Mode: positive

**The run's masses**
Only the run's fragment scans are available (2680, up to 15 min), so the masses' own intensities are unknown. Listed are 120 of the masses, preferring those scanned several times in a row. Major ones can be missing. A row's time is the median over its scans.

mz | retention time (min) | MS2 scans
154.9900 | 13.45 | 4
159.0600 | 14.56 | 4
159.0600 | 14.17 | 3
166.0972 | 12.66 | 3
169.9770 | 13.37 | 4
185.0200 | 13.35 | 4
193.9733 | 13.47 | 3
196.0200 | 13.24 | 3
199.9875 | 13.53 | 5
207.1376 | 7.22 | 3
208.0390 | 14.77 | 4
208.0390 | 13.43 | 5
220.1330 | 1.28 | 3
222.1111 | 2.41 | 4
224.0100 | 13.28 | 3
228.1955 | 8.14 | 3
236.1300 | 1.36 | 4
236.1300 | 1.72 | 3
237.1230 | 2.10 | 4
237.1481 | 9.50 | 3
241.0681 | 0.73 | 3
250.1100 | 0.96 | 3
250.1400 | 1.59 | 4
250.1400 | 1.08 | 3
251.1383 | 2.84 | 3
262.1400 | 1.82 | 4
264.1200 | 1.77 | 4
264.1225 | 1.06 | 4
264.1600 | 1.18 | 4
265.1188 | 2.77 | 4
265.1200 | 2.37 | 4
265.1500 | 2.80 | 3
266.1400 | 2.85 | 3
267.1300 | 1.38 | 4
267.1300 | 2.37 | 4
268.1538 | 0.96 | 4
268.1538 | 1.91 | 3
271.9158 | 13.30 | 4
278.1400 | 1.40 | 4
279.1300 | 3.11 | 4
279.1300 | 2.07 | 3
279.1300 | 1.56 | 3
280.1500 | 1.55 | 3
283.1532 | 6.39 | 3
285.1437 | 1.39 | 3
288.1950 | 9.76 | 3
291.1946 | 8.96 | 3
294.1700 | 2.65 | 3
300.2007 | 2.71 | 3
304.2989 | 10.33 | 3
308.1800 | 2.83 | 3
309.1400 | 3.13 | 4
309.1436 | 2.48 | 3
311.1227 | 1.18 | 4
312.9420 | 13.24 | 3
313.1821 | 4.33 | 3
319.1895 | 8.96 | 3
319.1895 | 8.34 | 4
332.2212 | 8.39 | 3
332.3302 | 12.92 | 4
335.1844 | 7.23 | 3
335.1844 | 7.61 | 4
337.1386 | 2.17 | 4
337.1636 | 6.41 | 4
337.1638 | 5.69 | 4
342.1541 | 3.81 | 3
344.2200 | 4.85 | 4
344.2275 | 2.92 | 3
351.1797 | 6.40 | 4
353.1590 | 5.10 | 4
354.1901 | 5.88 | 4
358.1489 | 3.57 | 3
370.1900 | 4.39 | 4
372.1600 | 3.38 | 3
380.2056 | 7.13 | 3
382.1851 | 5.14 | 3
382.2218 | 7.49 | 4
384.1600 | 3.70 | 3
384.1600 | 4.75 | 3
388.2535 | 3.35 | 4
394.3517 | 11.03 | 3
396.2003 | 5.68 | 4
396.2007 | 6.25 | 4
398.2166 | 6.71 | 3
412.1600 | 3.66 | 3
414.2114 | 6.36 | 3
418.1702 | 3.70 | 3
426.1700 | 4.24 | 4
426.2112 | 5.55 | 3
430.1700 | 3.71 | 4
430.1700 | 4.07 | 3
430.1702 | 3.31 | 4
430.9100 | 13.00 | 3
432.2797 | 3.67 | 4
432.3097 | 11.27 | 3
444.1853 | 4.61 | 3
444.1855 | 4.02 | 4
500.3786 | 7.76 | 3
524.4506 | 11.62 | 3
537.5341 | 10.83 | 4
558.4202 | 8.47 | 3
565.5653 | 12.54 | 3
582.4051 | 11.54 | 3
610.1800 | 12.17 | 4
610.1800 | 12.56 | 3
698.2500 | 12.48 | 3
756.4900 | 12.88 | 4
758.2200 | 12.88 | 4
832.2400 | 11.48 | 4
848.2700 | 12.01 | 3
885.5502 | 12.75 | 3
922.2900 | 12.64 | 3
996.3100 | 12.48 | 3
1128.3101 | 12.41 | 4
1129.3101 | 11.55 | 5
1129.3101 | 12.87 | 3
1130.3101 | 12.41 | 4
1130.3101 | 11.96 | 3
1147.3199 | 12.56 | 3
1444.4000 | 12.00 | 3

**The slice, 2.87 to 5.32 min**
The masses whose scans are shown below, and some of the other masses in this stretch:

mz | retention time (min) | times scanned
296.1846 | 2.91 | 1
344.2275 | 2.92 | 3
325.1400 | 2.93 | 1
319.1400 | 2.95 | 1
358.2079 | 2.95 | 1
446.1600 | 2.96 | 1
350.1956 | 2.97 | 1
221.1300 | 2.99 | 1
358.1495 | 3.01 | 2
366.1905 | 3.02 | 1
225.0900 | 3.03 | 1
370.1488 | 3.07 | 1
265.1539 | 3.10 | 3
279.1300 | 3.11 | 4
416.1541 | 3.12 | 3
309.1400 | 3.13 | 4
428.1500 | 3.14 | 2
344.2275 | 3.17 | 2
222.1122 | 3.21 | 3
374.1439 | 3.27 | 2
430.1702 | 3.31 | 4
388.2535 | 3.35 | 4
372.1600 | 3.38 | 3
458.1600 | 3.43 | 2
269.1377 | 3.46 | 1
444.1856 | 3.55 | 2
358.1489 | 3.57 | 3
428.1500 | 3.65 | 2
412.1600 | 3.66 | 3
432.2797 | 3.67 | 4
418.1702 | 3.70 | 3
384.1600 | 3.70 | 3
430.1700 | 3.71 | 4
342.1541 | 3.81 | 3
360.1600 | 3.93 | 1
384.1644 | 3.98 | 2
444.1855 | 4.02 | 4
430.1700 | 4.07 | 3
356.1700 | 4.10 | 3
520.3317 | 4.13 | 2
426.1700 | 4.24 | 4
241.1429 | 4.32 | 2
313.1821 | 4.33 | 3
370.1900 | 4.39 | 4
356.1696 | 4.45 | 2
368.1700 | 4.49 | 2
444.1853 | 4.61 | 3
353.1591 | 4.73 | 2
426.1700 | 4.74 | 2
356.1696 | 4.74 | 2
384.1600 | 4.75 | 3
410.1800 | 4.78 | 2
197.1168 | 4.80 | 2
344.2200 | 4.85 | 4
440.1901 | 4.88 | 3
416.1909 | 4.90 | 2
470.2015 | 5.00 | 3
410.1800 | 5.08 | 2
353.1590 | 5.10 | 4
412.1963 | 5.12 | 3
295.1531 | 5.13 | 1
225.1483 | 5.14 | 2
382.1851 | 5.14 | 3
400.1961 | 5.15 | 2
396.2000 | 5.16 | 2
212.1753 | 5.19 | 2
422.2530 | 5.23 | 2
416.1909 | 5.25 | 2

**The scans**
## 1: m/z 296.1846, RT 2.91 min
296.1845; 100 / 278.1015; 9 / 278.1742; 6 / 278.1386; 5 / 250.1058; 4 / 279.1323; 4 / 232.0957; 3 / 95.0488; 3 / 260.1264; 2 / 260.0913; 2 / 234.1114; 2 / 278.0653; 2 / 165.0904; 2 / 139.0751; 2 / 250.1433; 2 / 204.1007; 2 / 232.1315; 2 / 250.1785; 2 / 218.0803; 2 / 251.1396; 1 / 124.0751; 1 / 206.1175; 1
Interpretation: Tentative composition C16H26NO4+.

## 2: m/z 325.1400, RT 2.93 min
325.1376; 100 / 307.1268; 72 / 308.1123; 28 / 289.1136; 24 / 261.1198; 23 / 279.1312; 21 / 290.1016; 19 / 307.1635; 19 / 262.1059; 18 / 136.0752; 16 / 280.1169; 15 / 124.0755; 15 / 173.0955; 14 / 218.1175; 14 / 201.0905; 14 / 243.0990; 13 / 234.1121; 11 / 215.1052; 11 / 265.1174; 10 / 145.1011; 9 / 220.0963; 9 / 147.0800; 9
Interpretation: Tentative composition C15H21N2O6+. This scan alone may not settle the call. Estimated probability 0.78.
Annotated peaks: 325.1376 = C15H21N2O6+ precursor | 308.1123 = C15H18NO6+ (loss of NH3) | 307.1268 = C15H19N2O5+ (loss of H2O) | 290.1016 = C15H16NO5+ (loss of H2O + NH3) | 280.1169 = C14H18NO5+ (loss of CH3NO) | 265.1174 = C13H17N2O4+ (loss of C2H4O2) | 262.1059 = C14H16NO4+ (loss of CH5NO2) | 234.1121 = C13H16NO3+ (loss of C2H5NO3) | 220.0963 = C12H14NO3+ | 218.1175 = C13H16NO2+ | 215.1052 = C14H15O2+ | 201.0905 = C13H13O2+ | 173.0955 = C12H13O+ | 147.0800 = C10H11O+ | 136.0752 = C8H10NO+ | 124.0755 = C7H10NO+

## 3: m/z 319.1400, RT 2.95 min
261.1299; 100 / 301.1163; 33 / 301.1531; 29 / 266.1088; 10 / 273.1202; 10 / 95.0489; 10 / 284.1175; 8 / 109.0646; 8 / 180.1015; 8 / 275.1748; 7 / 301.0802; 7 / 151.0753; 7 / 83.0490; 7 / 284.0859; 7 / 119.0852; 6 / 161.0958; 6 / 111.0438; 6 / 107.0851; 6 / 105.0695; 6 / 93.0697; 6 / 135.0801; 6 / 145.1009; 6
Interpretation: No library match. Formula: undetermined. By mass alone: 151.0753 C9H11O2+, 135.0801 C9H11O+, 119.0852 C9H11+, 111.0438 C6H7O2+, 109.0646 C7H9O+, 107.0851 C8H11+, 105.0695 C8H9+, 95.0489 C6H7O+, 93.0697 C7H9+, 83.0490 C5H7O+.

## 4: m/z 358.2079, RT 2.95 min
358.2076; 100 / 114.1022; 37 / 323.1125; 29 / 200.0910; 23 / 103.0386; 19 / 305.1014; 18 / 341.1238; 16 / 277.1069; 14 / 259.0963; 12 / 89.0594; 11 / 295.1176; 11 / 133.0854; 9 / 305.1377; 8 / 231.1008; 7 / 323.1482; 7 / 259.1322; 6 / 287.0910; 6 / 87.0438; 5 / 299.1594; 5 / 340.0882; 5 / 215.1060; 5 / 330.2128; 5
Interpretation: [M+H]+ of C15H27N5O5; a weak lead is CC(C)CC(NC(=O)C1OC1C(=O)O)C(=O)NCCCCNC(=N)N or something close to it. Estimated probability 0.66.
Possible structures for C15H27N5O5 [M+H]+ (probability): 13% CC(C)CC(NC(=O)C1OC1C(=O)O)C(=O)NCCCCNC(=N)N | 87% not listed
Annotated peaks: 358.2076 = C15H28N5O5+ precursor | 330.2128 = C14H28N5O4+ (loss of CO) | 299.1594 = C14H23N2O5+ (loss of CH5N3) | 200.0910 = C9H14NO4+ | 114.1022 = C5H12N3+ | 103.0386 = C4H7O3+ | 89.0594 = C4H9O2+ | 87.0438 = C4H7O2+

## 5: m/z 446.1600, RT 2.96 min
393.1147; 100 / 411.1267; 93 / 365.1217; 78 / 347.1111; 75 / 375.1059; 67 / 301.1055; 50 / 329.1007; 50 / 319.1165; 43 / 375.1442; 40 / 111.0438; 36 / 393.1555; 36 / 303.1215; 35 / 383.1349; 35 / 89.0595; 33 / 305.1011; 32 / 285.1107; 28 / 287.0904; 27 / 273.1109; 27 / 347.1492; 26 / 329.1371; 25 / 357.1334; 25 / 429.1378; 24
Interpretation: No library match. Formula: undetermined. By mass alone: 111.0438 C6H7O2+, 89.0595 C4H9O2+. Often a marker: 89.0595 (polyethylene glycol unit); isomers are possible.

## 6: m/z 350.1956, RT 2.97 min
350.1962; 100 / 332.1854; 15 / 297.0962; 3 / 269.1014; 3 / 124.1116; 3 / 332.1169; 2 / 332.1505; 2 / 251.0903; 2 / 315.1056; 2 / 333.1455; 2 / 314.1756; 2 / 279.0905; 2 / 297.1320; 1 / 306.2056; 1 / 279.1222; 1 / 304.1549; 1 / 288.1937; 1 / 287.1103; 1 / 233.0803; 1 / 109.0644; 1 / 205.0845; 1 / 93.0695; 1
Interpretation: Tentative composition C19H28NO5+. Estimated probability 0.85.
Annotated peaks: 350.1962 = C19H28NO5+ precursor | 332.1854 = C19H26NO4+ (loss of H2O) | 306.2056 = C18H28NO3+ (loss of CO2) | 279.1222 = C15H19O5+ (loss of C4H9N) | 251.0903 = C13H15O5+ (loss of C6H13N) | 233.0803 = C13H13O4+ | 205.0845 = C12H13O3+ | 124.1116 = C8H14N+ | 109.0644 = C7H9O+ | 93.0695 = C7H9+

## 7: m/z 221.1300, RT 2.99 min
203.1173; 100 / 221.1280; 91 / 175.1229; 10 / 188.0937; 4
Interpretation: C12H17N2O2+; most likely C12H16N2O2 as [M+H]+. No structure assigned. Estimated probability 0.80.
Annotated peaks: 221.1280 = C12H17N2O2+ precursor | 203.1173 = C12H15N2O+ (loss of H2O) | 175.1229 = C11H15N2+ (loss of CH2O2)

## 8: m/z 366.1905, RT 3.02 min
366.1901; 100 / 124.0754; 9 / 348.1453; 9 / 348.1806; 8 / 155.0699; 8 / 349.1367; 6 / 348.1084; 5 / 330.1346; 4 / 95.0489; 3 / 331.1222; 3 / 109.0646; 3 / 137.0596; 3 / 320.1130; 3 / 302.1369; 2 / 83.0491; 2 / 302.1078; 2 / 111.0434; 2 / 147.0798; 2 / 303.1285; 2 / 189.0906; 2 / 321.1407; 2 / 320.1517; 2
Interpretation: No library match. Formula: undetermined. Precursor loses H2O to 348.1806. By mass alone: 155.0699 C8H11O3+, 137.0596 C8H9O2+, 124.0754 C7H10NO+, 111.0434 C6H7O2+, 109.0646 C7H9O+, 95.0489 C6H7O+, 83.0491 C5H7O+.

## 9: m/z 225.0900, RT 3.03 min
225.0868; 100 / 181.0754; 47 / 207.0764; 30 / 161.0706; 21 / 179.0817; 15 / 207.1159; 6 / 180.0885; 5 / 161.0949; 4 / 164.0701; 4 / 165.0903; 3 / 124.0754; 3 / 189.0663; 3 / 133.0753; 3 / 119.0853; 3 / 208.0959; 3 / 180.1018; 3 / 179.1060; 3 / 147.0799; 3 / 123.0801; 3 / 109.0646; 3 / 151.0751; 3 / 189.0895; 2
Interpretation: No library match. Formula: undetermined. By mass alone: 151.0751 C9H11O2+, 133.0753 C8H9N2+, 123.0801 C8H11O+, 119.0853 C9H11+, 109.0646 C7H9O+.

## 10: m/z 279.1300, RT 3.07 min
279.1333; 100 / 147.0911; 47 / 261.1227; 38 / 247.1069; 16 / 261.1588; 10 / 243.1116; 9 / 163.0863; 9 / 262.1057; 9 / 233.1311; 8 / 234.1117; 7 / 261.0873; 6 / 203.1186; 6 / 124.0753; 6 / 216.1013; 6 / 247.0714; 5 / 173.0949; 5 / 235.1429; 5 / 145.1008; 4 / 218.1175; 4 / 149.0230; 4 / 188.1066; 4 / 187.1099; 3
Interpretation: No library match. Formula: undetermined. By mass alone: 124.0753 C7H10NO+.

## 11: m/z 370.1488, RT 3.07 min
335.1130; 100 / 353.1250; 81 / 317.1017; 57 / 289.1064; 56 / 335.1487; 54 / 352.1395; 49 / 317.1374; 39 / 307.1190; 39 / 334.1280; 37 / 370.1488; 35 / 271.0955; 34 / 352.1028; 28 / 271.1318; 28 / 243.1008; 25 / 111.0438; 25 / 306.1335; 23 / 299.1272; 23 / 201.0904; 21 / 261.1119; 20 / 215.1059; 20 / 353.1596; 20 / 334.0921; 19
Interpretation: The ion is C17H24NO8+. Estimated probability 1.00.
Annotated peaks: 370.1488 = C17H24NO8+ precursor | 334.1280 = C17H20NO6+ (loss of 2 H2O) | 317.1017 = C17H17O6+ (loss of 2 H2O + NH3) | 306.1335 = C16H20NO5+ (loss of CH2O2 + H2O) | 289.1064 = C16H17O5+ | 271.0955 = C16H15O4+ | 261.1119 = C15H17O4+ | 243.1008 = C15H15O3+ | 215.1059 = C14H15O2+ | 201.0904 = C13H13O2+ | 111.0438 = C6H7O2+

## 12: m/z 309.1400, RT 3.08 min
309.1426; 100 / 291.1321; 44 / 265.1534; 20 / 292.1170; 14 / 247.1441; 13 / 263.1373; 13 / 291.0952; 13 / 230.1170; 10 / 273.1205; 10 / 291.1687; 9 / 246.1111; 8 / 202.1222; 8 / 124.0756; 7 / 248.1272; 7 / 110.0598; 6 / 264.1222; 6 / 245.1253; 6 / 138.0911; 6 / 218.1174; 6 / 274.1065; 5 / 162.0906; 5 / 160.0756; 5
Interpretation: Reads as metal adduct ion. Estimated probability 0.69.

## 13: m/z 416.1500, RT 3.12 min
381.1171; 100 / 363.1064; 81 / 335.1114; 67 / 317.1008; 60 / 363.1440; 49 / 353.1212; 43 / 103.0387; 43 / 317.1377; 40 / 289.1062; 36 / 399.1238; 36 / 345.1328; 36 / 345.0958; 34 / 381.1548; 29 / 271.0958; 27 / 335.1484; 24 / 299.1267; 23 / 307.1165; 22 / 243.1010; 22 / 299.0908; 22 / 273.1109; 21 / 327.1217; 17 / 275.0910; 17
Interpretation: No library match. Formula: undetermined. Precursor loses NH3 to 399.1238. By mass alone: 103.0387 C4H7O3+.

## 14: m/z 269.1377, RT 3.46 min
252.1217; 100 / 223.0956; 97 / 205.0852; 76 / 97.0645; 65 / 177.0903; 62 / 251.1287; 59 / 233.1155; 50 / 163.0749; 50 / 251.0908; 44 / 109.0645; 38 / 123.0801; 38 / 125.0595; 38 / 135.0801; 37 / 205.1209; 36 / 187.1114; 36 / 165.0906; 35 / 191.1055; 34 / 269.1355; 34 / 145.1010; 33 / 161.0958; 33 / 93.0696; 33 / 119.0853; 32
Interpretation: C14H21O5+; most likely C14H20O5 as [M+H]+. No structure assigned. Estimated probability 0.94.
Annotated peaks: 269.1355 = C14H21O5+ precursor | 223.0956 = C12H15O4+ (loss of C2H6O) | 205.1209 = C13H17O2+ (loss of CH2O2 + H2O) | 205.0852 = C12H13O3+ | 191.1055 = C12H15O2+ (loss of C2H6O3) | 187.1114 = C13H15O+ | 177.0903 = C11H13O2+ (loss of C3H8O3) | 165.0906 = C10H13O2+ | 163.0749 = C10H11O2+ | 161.0958 = C11H13O+ | 135.0801 = C9H11O+ | 125.0595 = C7H9O2+ | 123.0801 = C8H11O+ | 119.0853 = C9H11+ | 109.0645 = C7H9O+ | 97.0645 = C6H9O+ | 93.0696 = C7H9+

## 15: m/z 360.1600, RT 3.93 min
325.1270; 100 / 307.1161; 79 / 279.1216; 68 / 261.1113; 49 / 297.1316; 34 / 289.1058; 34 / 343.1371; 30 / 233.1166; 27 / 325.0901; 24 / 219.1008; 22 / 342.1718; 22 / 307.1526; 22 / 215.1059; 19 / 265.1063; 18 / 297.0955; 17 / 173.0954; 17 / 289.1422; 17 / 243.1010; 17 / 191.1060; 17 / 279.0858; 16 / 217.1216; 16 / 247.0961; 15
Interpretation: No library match. Formula: undetermined.

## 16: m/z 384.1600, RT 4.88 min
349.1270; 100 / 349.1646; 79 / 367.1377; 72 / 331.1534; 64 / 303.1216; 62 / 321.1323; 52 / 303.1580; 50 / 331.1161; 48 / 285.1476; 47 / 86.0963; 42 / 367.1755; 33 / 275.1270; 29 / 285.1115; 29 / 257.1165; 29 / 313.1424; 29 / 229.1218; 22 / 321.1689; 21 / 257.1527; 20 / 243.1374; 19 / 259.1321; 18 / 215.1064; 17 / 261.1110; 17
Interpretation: Probably not a sample metabolite as such: calcium adduct ion, CaC13H32N2O6S+. Estimated probability 0.72.

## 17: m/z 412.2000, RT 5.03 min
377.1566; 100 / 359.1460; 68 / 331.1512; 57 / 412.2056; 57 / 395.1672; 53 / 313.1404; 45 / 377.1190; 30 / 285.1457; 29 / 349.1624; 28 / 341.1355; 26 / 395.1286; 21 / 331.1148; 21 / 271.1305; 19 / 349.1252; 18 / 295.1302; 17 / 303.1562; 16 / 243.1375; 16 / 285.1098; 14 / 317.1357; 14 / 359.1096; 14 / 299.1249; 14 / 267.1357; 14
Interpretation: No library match. Formula: undetermined.

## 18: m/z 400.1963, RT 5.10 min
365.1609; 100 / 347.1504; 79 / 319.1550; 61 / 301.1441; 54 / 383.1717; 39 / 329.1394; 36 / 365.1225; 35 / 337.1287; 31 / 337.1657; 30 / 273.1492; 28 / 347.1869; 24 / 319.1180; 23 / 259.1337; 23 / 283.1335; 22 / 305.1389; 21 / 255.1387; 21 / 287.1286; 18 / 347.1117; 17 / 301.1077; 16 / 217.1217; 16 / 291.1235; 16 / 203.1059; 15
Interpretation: The ion is C19H30NO8+. This scan alone may not settle the call.

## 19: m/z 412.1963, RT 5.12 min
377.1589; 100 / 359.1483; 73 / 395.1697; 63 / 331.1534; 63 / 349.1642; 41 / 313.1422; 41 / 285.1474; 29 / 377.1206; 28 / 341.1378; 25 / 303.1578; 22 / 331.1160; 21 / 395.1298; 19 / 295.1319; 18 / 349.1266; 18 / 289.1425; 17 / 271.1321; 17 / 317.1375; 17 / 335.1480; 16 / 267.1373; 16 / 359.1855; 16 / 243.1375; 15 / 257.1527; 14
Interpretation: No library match. Ranked ion formulas (unconfirmed): C20H30NO8+ 0.78. Top candidate: [M+NH4]+ of C20H26O8. Assuming C20H30NO8+: assigned product ions: 395.1697 C20H27O8+, 377.1589 C20H25O7+, 359.1483 C20H23O6+, 349.1642 C19H25O6+, 349.1266 C18H21O7+, 341.1378 C20H21O5+, 335.1480 C18H23O6+, 331.1534 C19H23O5+, 331.1160 C18H19O6+, 317.1375 C18H21O5+, 313.1422 C19H21O4+, 303.1578 C18H23O4+, 295.1319 C19H19O3+, 289.1425 C17H21O4+, 285.1474 C18H21O3+, 271.1321 C17H19O3+, 267.1373 C18H19O2+, 257.1527 C17H21O2+, 243.1375 C16H19O2+. Precursor loses NH3 to 395.1697, H2O + NH3 to 377.1589.

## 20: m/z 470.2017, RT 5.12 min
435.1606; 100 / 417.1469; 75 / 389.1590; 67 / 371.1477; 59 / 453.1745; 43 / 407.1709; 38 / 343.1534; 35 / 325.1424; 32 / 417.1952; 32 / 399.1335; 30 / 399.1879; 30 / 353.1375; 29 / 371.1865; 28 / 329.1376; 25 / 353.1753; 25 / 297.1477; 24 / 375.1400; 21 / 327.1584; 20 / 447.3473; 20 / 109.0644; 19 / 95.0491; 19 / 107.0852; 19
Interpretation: The ion is C22H32NO10+. Estimated probability 1.00.
Annotated peaks: 453.1745 = C22H29O10+ (loss of NH3) | 399.1879 = C19H29NO8+• | 389.1590 = C21H25O7+ | 371.1477 = C21H23O6+ | 353.1375 = C21H21O5+ | 343.1534 = C20H23O5+ | 329.1376 = C19H21O5+ | 327.1584 = C20H23O4+ | 325.1424 = C20H21O4+ | 297.1477 = C19H21O3+ | 109.0644 = C7H9O+ | 107.0852 = C8H11+ | 95.0491 = C6H7O+

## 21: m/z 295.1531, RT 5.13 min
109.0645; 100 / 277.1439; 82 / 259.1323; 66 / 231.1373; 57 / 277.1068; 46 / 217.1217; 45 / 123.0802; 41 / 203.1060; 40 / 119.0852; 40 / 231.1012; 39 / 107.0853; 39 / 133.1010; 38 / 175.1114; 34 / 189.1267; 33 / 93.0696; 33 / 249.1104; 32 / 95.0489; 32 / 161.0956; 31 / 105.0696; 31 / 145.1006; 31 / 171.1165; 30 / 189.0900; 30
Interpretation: C16H23O5+; most likely C16H22O5 as [M+H]+. No structure assigned. Estimated probability 0.77.
Possible structures for C16H22O5 [M+H]+ (probability): 15% CC1=C(C=O)OC2OC3(C)CCC4C(C)CCC1C24OO3 | 6% C=C1C(=O)OC2OC3(C)CCC4C(C)CCC1(C)C24OO3 | 4% CC1CCC2C(C)C(=O)OC3OC4(C)CCC1C32C(=O)O4 | 75% not listed
Annotated peaks: 259.1323 = C16H19O3+ (loss of 2 H2O) | 231.1373 = C15H19O2+ (loss of CH2O2 + H2O) | 231.1012 = C14H15O3+ | 217.1217 = C14H17O2+ (loss of C2H6O3) | 203.1060 = C13H15O2+ (loss of C3H8O3) | 189.1267 = C13H17O+ | 189.0900 = C12H13O2+ | 175.1114 = C12H15O+ | 171.1165 = C13H15+ | 161.0956 = C11H13O+ | 123.0802 = C8H11O+ | 119.0852 = C9H11+ | 109.0645 = C7H9O+ | 107.0853 = C8H11+ | 105.0696 = C8H9+ | 95.0489 = C6H7O+ | 93.0696 = C7H9+

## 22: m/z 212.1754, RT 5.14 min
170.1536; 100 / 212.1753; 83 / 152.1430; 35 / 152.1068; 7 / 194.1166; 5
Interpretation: C11H22N3O+; most likely C11H21N3O as [M+H]+. No structure assigned. Estimated probability 0.81.
Annotated peaks: 212.1753 = C11H22N3O+ precursor | 170.1536 = C10H20NO+ (loss of CH2N2) | 152.1430 = C10H18N+ (loss of CH4N2O) | 152.1068 = C9H14NO+ (loss of C2H8N2)

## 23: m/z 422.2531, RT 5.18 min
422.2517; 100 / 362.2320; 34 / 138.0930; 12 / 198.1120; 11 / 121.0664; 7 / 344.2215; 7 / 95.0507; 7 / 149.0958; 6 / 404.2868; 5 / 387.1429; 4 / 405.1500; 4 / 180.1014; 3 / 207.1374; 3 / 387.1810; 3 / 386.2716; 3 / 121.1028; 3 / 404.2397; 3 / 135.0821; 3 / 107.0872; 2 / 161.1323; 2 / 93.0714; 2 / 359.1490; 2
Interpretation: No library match. Formula: undetermined. Precursor loses C2H4O2 to 362.2320. By mass alone: 161.1323 C12H17+, 149.0958 C10H13O+.

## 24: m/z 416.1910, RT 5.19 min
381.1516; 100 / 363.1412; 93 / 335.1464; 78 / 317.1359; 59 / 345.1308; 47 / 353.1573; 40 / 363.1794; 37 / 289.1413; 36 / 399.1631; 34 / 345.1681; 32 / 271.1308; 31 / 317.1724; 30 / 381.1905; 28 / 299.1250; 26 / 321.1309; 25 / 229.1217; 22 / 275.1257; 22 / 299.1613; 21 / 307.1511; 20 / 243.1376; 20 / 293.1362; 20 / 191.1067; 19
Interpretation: C19H30NO9+; most likely C19H26O9 as [M+NH4]+. No structure assigned.

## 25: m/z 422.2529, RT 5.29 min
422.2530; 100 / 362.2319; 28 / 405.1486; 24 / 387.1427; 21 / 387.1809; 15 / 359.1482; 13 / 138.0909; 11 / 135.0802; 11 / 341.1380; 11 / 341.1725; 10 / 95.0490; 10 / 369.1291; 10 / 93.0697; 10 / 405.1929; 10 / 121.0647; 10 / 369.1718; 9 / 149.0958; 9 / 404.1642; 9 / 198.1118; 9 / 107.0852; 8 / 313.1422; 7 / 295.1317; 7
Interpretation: The ion is C23H36NO6+. This scan alone may not settle the call. Estimated probability 0.94.
Annotated peaks: 422.2530 = C23H36NO6+ precursor | 362.2319 = C21H32NO4+ (loss of C2H4O2) | 341.1725 = C21H25O4+ | 198.1118 = C10H16NO3+ | 149.0958 = C10H13O+ | 138.0909 = C8H12NO+ | 135.0802 = C9H11O+ | 121.0647 = C8H9O+ | 107.0852 = C8H11+ | 95.0490 = C6H7O+ | 93.0697 = C7H9+

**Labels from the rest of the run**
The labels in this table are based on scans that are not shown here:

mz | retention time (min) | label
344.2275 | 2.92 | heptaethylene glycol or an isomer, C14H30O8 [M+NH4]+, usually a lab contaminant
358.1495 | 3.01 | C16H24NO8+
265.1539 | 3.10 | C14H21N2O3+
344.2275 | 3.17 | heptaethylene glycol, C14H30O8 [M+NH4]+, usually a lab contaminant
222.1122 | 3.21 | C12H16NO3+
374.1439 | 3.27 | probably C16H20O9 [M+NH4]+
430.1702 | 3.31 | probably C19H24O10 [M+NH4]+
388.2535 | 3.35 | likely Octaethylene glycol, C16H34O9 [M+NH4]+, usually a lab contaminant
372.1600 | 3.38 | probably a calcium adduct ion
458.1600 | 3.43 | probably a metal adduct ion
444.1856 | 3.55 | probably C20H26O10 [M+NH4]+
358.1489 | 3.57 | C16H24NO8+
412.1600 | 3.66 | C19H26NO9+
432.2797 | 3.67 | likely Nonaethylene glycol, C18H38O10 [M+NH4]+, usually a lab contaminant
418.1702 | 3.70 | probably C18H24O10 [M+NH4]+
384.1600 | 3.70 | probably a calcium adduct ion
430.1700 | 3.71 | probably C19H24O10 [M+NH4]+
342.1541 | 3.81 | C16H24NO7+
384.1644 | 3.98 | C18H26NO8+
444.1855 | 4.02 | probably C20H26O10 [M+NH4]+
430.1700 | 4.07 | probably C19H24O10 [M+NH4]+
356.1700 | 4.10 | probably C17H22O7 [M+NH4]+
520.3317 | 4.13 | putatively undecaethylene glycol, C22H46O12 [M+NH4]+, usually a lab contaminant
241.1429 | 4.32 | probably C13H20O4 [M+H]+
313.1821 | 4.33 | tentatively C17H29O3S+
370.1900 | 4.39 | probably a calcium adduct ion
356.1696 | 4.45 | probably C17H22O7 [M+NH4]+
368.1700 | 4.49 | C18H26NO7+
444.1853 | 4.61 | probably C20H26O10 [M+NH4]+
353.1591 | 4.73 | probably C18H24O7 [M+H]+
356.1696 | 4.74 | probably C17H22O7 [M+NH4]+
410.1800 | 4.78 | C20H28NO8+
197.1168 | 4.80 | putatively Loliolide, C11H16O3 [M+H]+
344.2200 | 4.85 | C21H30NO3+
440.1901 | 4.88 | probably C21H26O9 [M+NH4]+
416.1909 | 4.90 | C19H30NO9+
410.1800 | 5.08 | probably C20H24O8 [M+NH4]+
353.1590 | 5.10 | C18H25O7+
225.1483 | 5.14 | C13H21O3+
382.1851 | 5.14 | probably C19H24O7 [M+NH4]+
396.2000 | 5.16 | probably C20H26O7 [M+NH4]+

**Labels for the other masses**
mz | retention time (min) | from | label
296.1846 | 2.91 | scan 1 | tentatively C16H26NO4+
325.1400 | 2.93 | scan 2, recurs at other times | tentatively C15H21N2O6+ (perhaps background, or a peak's tail)
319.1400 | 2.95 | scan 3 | unknown
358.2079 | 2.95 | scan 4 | tentatively CC(C)CC(NC(=O)C1OC1C(=O)O)C(=O)NCCCCNC(=N)N or an isomer, C15H27N5O5 [M+H]+, usually a lab contaminant
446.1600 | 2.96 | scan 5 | unknown
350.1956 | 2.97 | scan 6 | tentatively C19H28NO5+
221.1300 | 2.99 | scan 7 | probably C12H16N2O2 [M+H]+
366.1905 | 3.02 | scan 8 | unknown
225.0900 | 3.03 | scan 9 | unknown
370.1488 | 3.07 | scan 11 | C17H24NO8+
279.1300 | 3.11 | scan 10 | unknown
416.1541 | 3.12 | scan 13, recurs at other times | unknown (perhaps background, or a peak's tail)
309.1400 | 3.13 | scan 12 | probably a metal adduct ion
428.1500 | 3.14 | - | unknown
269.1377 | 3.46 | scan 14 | probably C14H20O5 [M+H]+
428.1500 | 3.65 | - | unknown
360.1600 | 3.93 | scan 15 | unknown
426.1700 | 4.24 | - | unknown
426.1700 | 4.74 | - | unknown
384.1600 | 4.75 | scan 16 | probably a calcium adduct ion
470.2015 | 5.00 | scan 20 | C22H32NO10+
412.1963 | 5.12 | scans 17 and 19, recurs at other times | unknown (perhaps background, or a peak's tail)
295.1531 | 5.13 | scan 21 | probably C16H22O5 [M+H]+
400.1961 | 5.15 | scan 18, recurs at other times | probably C19H30NO8+ (perhaps background, or a peak's tail)
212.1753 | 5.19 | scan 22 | probably C11H21N3O [M+H]+
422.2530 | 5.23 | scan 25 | probably C23H36NO6+
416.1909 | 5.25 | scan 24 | probably C19H26O9 [M+NH4]+